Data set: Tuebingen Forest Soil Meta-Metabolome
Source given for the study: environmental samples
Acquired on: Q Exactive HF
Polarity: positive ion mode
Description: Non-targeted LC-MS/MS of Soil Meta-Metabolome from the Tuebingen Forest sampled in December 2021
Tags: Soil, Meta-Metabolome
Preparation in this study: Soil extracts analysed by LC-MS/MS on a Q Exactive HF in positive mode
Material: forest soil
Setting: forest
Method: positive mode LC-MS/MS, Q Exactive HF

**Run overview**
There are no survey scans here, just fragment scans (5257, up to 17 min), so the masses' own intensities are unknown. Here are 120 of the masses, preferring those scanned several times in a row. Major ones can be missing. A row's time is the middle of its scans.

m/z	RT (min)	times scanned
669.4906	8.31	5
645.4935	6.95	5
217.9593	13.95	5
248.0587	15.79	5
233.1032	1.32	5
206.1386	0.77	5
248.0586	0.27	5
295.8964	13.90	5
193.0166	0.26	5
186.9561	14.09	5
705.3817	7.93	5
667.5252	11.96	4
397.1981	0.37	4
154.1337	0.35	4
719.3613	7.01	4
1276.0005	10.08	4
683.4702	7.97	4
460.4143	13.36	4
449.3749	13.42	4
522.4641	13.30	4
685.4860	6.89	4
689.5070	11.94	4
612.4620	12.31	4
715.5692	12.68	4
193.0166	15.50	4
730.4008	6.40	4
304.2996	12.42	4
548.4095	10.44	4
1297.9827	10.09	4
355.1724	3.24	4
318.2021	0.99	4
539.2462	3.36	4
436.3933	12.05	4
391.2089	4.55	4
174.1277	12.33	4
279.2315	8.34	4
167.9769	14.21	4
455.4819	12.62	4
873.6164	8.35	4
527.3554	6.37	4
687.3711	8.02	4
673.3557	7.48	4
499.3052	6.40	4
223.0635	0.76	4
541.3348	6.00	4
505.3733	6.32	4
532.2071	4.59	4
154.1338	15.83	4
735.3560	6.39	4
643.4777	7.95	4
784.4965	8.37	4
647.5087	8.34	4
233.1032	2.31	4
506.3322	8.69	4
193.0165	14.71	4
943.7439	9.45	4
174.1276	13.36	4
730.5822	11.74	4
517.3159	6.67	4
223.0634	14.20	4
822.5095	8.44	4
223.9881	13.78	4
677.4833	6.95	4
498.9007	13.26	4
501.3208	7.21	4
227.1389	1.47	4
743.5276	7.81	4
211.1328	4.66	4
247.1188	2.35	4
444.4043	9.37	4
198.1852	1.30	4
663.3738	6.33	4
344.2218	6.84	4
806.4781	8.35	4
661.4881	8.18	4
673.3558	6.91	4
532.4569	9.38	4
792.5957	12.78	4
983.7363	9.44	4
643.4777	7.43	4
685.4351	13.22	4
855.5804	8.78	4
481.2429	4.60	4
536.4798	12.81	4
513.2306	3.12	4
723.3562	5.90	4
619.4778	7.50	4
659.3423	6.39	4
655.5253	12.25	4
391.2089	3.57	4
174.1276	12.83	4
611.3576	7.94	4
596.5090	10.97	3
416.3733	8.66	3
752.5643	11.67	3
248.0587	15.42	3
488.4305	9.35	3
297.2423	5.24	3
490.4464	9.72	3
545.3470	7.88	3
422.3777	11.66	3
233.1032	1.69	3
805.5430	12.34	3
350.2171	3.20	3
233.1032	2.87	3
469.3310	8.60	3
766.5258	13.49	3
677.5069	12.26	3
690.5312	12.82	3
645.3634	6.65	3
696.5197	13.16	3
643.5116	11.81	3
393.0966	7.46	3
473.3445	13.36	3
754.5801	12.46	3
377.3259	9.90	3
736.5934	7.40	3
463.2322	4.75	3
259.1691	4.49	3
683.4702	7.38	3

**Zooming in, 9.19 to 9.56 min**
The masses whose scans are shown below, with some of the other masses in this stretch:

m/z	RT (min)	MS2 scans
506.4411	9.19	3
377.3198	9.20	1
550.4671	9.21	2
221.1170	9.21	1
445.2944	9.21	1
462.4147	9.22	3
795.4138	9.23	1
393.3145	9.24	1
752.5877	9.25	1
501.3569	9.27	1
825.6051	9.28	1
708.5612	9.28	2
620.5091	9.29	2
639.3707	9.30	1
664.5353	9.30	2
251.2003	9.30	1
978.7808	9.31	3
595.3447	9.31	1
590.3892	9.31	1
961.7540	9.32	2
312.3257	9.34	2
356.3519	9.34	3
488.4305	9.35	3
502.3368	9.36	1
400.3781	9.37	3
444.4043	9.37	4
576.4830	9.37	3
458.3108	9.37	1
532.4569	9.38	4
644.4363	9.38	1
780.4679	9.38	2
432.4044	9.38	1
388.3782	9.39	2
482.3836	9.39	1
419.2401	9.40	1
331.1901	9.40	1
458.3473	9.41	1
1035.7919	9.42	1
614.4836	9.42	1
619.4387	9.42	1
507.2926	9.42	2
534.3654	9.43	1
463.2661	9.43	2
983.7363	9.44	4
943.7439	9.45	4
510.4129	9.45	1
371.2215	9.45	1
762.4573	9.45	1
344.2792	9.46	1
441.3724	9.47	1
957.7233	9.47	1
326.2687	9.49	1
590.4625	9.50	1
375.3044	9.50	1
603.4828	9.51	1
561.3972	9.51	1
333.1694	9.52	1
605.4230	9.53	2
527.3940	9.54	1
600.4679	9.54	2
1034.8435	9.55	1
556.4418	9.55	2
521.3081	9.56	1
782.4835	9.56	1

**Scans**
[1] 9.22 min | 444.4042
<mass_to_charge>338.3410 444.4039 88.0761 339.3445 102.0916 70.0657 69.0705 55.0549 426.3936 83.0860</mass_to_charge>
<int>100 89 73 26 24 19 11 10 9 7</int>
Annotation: Fragment formulas: 102.0916 C5H12NO+, 88.0761 C4H10NO+, 70.0657 C4H8N+. Likely formula C26H53NO4 ([M+H]+, ion C26H54NO4+).

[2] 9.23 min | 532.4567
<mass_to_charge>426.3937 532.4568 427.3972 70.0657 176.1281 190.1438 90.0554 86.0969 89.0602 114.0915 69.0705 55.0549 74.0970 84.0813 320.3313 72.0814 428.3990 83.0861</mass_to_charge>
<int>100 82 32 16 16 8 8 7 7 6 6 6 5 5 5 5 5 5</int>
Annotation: Best ion formula, uncertain: C30H62NO6+. A better scan would help confirm this.

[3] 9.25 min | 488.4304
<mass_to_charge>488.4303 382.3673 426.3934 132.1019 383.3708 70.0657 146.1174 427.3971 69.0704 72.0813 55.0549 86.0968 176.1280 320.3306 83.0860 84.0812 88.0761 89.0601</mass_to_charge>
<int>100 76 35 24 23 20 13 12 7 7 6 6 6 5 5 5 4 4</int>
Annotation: Assigned product ions: 426.3934 C26H52NO3+, 382.3673 C24H48NO2+. Best ion formula, uncertain: C28H58NO5+.

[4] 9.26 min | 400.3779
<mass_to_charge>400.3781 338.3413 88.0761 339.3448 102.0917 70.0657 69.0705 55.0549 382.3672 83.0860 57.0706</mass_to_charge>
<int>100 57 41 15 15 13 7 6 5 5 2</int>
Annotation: Peaks explained: 338.3413 C22H44NO+, 102.0917 C5H12NO+, 88.0761 C4H10NO+, 70.0657 C4H8N+, 69.0705 C5H9+, 55.0549 C4H7+. Likely formula C24H49NO3 ([M+H]+, ion C24H50NO3+). Likely class: Organonitrogen compounds.
Possible structures (probability):
- CCCCCCCCC=CCCCCCCCCN(CCO)CCOCCO as [M+H]+: 0.34
- tris(2-hydroxyethyl)-[(Z)-octadec-9-enyl]azanium, CCCCCCCCC=CCCCCCCCC[N+](CCO)(CCO)CCO as [M]+: 0.04
- not listed: 0.62

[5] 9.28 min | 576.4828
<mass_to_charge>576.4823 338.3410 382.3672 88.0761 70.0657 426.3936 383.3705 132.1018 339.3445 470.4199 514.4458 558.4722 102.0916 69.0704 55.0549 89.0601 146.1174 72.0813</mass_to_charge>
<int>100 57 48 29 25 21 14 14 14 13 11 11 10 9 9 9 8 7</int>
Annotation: Losses from the precursor: H2O to 558.4722. Ranked ion formulas (unconfirmed): C32H66NO7+ 0.92. Top candidate: [M+H]+ of C32H65NO7. Under C32H66NO7+: peaks explained: 382.3672 C24H48NO2+, 88.0761 C4H10NO+. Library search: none.

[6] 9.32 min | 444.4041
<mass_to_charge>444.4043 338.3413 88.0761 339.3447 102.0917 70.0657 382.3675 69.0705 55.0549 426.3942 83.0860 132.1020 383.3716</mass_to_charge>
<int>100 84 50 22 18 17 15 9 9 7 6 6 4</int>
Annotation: Assigned product ions: 338.3413 C22H44NO+, 88.0761 C4H10NO+. Likely formula C26H53NO4 ([M+H]+, ion C26H54NO4+).
Possible structures for C26H53NO4 [M+H]+ (probability):
- CCCCCCCCC=CCCCCCCCCN(CCO)CCOCCOCCO (in silico): 0.15
- not listed: 0.85

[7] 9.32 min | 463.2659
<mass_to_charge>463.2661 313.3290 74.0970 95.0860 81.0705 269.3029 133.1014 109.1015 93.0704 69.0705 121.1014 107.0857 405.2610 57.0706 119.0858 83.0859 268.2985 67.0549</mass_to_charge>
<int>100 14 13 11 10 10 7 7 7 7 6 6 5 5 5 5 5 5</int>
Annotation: Fragments with one fitting formula: 109.1015 C8H13+, 107.0857 C8H11+, 95.0860 C7H11+, 93.0704 C7H9+, 74.0970 C4H12N+. No confident formula. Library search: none.

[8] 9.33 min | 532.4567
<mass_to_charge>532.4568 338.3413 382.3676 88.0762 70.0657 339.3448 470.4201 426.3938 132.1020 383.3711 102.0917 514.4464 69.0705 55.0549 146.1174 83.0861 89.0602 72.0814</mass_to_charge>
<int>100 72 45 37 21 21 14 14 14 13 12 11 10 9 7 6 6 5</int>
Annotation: Peaks explained: 382.3676 C24H48NO2+, 338.3413 C22H44NO+, 88.0762 C4H10NO+, 70.0657 C4H8N+. Likely formula C30H61NO6 ([M+H]+, ion C30H62NO6+).

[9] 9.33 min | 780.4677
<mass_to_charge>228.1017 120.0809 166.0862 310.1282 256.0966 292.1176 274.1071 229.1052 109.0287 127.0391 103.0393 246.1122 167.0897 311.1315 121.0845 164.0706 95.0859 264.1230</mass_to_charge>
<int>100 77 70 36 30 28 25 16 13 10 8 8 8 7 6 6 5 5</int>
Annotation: Fragments with one fitting formula: 127.0391 C6H7O3+, 120.0809 C8H10N+, 109.0287 C6H5O2+, 103.0393 C4H7O3+, 95.0859 C7H11+. Possible markers: 120.0809 (phenylalanine immonium). No confident formula. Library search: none.

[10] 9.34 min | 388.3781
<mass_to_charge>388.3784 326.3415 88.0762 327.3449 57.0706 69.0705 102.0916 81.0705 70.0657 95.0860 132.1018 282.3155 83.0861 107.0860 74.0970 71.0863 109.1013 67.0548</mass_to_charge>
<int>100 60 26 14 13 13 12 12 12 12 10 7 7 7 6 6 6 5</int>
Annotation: Assigned product ions: 326.3415 C21H44NO+, 282.3155 C19H40N+, 95.0860 C7H11+, 81.0705 C6H9+, 69.0705 C5H9+, 57.0706 C4H9+. Best ion formula, uncertain: C23H50NO3+.

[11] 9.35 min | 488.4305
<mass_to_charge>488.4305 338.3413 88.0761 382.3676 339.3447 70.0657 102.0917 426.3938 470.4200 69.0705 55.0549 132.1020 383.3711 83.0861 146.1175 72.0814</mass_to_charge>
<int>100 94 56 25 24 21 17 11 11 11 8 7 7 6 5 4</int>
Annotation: Assigned product ions: 338.3413 C22H44NO+, 88.0761 C4H10NO+. Likely formula C28H57NO5 ([M+H]+, ion C28H58NO5+).
Possible structures for C28H57NO5 [M+H]+ (probability):
- CCCCCCCCC=CCCCCCCCCN(CCO)CCOCCOCCOCCO: 0.18
- CCCCCCCCC=CCCCCCCCCN(CCOCCO)CCOCCOCCO (in silico): 0.04
- not listed: 0.78

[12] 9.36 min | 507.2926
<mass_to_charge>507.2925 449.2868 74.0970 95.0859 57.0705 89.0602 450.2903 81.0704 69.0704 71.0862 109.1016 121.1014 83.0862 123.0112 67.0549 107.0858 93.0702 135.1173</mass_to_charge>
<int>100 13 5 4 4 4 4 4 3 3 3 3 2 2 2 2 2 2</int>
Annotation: Assigned product ions: 449.2868 C24H42NaO6+, 95.0859 C7H11+. Best ion formula, uncertain: C26H44NaO8+.

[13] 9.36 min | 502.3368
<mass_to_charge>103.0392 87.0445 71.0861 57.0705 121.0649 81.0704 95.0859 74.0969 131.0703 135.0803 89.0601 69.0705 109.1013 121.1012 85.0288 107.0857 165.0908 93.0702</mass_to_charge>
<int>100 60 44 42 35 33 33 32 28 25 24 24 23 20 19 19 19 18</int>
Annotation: Peaks explained: 121.0649 C8H9O+, 103.0392 C4H7O3+, 87.0445 C4H7O2+, 81.0704 C6H9+, 71.0861 C5H11+, 57.0705 C4H9+. Best ion formula, uncertain: C26H48NO8+.

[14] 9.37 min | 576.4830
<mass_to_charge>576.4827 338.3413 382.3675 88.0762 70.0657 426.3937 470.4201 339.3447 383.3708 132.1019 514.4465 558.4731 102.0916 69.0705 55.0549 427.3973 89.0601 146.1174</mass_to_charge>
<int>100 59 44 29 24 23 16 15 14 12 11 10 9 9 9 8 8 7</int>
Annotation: Peaks explained: 382.3675 C24H48NO2+, 338.3413 C22H44NO+, 88.0762 C4H10NO+. Formula C32H65NO7 ([M+H]+), rings plus double bonds: 1. No structure assigned.

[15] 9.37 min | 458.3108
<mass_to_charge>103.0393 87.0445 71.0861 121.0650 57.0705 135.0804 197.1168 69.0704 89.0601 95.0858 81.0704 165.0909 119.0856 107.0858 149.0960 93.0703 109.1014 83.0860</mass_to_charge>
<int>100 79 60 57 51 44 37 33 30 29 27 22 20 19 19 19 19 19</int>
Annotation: Assigned product ions: 103.0393 C4H7O3+, 87.0445 C4H7O2+. Likely formula C24H40O7 ([M+NH4]+, ion C24H44NO7+).
Possible structures for C24H40O7 [M+NH4]+ (probability):
- CC(C)(C)CC(C)(C)c1ccc(OCCOCCOCCOCCOCC(=O)O)cc1 (in silico): 0.09
- CCCCCC(C)(C)c1ccc(OCCOCCOCCOCCOCC(=O)O)cc1: 0.07
- not listed: 0.84

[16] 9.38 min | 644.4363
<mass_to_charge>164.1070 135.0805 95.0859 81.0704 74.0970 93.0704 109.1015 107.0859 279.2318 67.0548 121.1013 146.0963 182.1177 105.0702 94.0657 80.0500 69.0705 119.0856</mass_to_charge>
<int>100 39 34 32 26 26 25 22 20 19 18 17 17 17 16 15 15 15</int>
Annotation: Best ion formula, uncertain: C34H62NO10+. This ion alone may not settle the call.

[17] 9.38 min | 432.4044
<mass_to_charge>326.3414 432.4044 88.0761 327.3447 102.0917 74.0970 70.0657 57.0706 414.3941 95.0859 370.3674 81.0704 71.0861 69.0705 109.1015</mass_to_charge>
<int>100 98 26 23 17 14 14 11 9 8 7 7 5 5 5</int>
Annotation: Fragments: 326.3414 C21H44NO+, 102.0917 C5H12NO+, 88.0761 C4H10NO+. Best ion formula, uncertain: C25H54NO4+.

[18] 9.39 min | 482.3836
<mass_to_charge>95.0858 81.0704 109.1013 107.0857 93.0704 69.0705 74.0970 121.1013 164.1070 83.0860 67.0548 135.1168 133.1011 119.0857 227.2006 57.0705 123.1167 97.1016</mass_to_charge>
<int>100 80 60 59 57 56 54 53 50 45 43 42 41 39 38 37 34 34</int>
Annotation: Best ion formula, uncertain: C28H52NO5+. This ion alone may not settle the call.

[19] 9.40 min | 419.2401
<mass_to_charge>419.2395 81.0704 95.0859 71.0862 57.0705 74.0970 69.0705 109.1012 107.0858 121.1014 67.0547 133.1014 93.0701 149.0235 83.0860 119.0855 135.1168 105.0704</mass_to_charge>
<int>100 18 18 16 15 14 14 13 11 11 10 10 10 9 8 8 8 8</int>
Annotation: Best ion formula, uncertain: C22H36NaO6+.

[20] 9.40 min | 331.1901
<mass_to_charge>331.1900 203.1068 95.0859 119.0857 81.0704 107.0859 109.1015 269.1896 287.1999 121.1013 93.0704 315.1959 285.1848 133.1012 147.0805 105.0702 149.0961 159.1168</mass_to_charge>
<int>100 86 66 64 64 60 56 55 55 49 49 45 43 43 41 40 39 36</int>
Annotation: Fragment formulas: 203.1068 C13H15O2+, 95.0859 C7H11+. Level 3: related to the [M+H]+ ion of 9-hydroxy-1,4a-dimethyl-7-propan-2-yl-2,3,4,9,10,10a-hexahydrophenanthrene-1-carboxylic acid, CC(C)c1ccc2c(c1)C(O)CC1C(C)(C(=O)O)CCCC21C, with +O -H2 (+13.9793 Da). So [M+H]+ of C20H26O4. Reads as CH2 oxidized to a carbonyl. The link is tentative.

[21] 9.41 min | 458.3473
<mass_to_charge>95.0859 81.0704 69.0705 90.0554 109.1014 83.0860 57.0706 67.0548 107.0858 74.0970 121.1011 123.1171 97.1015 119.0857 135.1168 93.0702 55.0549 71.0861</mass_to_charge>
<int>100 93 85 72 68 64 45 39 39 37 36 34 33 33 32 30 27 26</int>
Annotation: Fragment formulas: 95.0859 C7H11+, 81.0704 C6H9+. Best ion formula, uncertain: C25H48NO6+.

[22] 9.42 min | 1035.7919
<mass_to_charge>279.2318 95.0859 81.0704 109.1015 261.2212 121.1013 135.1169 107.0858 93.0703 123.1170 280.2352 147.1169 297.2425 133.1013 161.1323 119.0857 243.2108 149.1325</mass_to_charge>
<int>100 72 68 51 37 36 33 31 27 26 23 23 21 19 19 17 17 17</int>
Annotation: Fragments with one fitting formula: 161.1323 C12H17+, 109.1015 C8H13+, 107.0858 C8H11+, 95.0859 C7H11+, 93.0703 C7H9+. No confident formula. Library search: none.

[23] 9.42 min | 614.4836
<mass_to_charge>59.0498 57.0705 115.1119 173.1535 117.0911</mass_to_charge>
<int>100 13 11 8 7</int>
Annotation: Fragments: 115.1119 C7H15O+, 59.0498 C3H7O+, 57.0705 C4H9+. Likely formula C31H64O10 ([M+NH4]+, ion C31H68NO10+). Likely class: Organooxygen compounds.
Possible structures for C31H64O10 [M+NH4]+ (probability):
- CCCCOCC(C)OCC(C)OCC(C)OCC(C)OCC(C)OCC(C)OCC(C)OCC(C)OCC(C)O: 0.46
- CCCCOC(C)COC(C)COC(C)COC(C)COC(C)COC(C)COC(C)COC(C)COC(C)CO: 0.09
- not listed: 0.45

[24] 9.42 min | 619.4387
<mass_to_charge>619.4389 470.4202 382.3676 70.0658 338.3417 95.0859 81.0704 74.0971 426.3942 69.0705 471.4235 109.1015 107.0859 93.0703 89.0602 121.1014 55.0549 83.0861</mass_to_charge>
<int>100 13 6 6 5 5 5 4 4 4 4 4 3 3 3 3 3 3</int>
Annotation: Elutes with scan 23, and the two masses fit one molecule, C31H64O10, as [M+NH4]+ there and [M+Na]+ here. From this scan alone: Fragments with one fitting formula: 109.1015 C8H13+, 107.0859 C8H11+, 95.0859 C7H11+, 93.0703 C7H9+, 81.0704 C6H9+. No confident formula. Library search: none.

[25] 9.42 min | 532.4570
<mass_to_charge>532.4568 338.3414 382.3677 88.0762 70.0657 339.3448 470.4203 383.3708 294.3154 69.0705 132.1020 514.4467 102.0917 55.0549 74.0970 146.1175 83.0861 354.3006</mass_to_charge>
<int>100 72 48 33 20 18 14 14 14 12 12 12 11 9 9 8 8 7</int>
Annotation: Assigned product ions: 470.4203 C28H56NO4+, 382.3677 C24H48NO2+, 338.3414 C22H44NO+, 294.3154 C20H40N+, 88.0762 C4H10NO+, 70.0657 C4H8N+. Likely formula C30H61NO6 ([M+H]+, ion C30H62NO6+).

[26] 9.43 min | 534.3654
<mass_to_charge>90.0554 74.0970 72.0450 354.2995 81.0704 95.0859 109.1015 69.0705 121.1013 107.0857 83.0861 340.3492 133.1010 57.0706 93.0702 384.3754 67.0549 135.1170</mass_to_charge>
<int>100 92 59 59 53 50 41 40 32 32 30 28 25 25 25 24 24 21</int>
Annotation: Fragments with one fitting formula: 109.1015 C8H13+, 107.0857 C8H11+, 95.0859 C7H11+, 90.0554 C3H8NO2+, 81.0704 C6H9+. No confident formula. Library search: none.

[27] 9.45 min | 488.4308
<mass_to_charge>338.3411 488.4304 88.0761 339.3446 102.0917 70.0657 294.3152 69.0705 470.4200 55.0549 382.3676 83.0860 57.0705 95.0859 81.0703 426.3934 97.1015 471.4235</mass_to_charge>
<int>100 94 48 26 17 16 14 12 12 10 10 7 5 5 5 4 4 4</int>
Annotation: Peaks explained: 338.3411 C22H44NO+, 102.0917 C5H12NO+, 88.0761 C4H10NO+. Likely formula C28H57NO5 ([M+H]+, ion C28H58NO5+).
Possible structures for C28H57NO5 [M+H]+ (probability):
- CCCCCCCCC=CCCCCCCCCN(CCO)CCOCCOCCOCCO: 0.18
- CCCCCCCCC=CCCCCCCCCN(CCOCCO)CCOCCOCCO (in silico): 0.04
- not listed: 0.78

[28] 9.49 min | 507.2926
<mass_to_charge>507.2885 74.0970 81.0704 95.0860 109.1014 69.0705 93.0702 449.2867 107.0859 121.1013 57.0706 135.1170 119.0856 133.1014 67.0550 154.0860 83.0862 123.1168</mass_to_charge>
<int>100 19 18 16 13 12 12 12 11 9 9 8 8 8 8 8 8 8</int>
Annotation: Fragments with one fitting formula: 109.1014 C8H13+, 107.0859 C8H11+, 95.0860 C7H11+, 93.0702 C7H9+, 81.0704 C6H9+. No confident formula. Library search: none.

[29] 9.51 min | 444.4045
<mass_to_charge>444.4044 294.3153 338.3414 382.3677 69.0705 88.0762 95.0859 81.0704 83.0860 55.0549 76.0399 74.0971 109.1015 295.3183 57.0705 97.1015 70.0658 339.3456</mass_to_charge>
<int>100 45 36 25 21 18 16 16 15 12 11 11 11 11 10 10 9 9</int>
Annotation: Fragments: 382.3677 C24H48NO2+, 338.3414 C22H44NO+, 294.3153 C20H40N+. Best ion formula, uncertain: C26H54NO4+.

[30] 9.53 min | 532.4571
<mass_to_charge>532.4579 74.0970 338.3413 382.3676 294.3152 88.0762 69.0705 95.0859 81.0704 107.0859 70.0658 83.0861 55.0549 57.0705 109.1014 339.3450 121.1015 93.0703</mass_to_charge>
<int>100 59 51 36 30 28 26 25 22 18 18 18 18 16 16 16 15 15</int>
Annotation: Best ion formula, uncertain: C30H62NO6+. A better scan would help confirm this.

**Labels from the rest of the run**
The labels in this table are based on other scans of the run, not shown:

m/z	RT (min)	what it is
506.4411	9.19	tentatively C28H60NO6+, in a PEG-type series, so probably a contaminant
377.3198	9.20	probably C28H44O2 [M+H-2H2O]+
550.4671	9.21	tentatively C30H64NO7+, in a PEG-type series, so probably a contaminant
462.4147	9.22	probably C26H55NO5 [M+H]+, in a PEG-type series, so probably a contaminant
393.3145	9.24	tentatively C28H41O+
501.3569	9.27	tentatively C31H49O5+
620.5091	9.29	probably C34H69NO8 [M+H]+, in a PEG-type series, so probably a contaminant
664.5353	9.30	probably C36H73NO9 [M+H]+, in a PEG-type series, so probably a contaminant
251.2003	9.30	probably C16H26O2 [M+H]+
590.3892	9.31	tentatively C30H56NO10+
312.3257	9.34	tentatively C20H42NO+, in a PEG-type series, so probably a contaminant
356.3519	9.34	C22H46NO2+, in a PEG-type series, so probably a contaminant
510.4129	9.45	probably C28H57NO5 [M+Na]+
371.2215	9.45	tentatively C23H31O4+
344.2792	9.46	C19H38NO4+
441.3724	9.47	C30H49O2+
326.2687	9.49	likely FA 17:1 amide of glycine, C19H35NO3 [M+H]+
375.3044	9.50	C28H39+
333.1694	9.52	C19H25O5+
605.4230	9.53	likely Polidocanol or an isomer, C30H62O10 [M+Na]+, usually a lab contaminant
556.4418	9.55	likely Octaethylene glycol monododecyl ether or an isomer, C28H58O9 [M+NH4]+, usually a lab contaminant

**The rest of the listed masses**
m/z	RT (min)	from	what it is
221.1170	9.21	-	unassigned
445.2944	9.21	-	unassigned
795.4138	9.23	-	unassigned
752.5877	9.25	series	probably a PEG-type polymer or detergent, one of a series with steps of C2H4O
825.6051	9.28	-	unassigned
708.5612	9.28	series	probably a PEG-type polymer or detergent, one of a series with steps of C2H4O
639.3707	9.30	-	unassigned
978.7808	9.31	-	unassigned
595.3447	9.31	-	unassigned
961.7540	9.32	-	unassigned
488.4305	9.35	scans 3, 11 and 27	probably C28H57NO5 [M+H]+, in a PEG-type series, so probably a contaminant
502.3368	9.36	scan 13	tentatively C26H48NO8+
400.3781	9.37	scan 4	probably C24H49NO3 [M+H]+, in a PEG-type series, so probably a contaminant
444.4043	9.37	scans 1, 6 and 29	probably C26H53NO4 [M+H]+, in a PEG-type series, so probably a contaminant
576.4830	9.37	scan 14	probably C32H65NO7 [M+H]+, in a PEG-type series, so probably a contaminant
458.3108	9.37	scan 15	probably C24H40O7 [M+NH4]+
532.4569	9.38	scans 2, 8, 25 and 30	probably C30H61NO6 [M+H]+, in a PEG-type series, so probably a contaminant
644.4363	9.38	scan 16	tentatively C34H62NO10+
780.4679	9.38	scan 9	unassigned
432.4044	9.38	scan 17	tentatively C25H54NO4+
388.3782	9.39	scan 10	tentatively C23H50NO3+
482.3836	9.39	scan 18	tentatively C28H52NO5+
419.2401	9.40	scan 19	tentatively C22H36NaO6+
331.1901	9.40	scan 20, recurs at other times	probably C20H26O4 [M+H]+ (perhaps background, or a peak's tail)
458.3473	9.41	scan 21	tentatively C25H48NO6+
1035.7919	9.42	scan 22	unassigned
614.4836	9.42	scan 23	probably C31H64O10 [M+NH4]+
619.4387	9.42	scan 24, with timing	probably [M+Na]+ of the molecule that gives 614.4836 (C31H64O10)
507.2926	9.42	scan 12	tentatively C26H44NaO8+
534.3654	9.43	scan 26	unassigned
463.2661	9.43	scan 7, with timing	probably [M+Na]+ of the molecule that gives 458.3108 (C24H40O7)
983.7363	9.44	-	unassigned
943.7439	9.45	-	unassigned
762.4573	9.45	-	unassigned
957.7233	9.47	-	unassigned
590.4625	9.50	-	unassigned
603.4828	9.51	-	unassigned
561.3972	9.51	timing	probably [M+Na]+ of the molecule that gives 556.4418 (likely Octaethylene glycol monododecyl ether or an isomer), usually a lab contaminant
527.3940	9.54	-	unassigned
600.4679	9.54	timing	probably [M+NH4]+ of the molecule that gives 605.4230 (likely Polidocanol or an isomer), usually a lab contaminant
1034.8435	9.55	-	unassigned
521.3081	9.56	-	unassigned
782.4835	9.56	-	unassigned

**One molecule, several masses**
- At 9.37 min, 2 masses probably come from one molecule, C24H40O7: 458.3108 [M+NH4]+ and 463.2661 [M+Na]+.
- At 9.42 min, 2 masses probably come from one molecule, C31H64O10: 614.4836 [M+NH4]+ and 619.4387 [M+Na]+.
- At 9.53 min, 2 masses probably come from one molecule, likely Polidocanol or an isomer (C30H62O10), usually a lab contaminant: 605.4230 [M+Na]+ and 600.4679 [M+NH4]+.
- At 9.55 min, 2 masses probably come from one molecule, likely Octaethylene glycol monododecyl ether or an isomer (C28H58O9), usually a lab contaminant: 556.4418 [M+NH4]+ and 561.3972 [M+Na]+.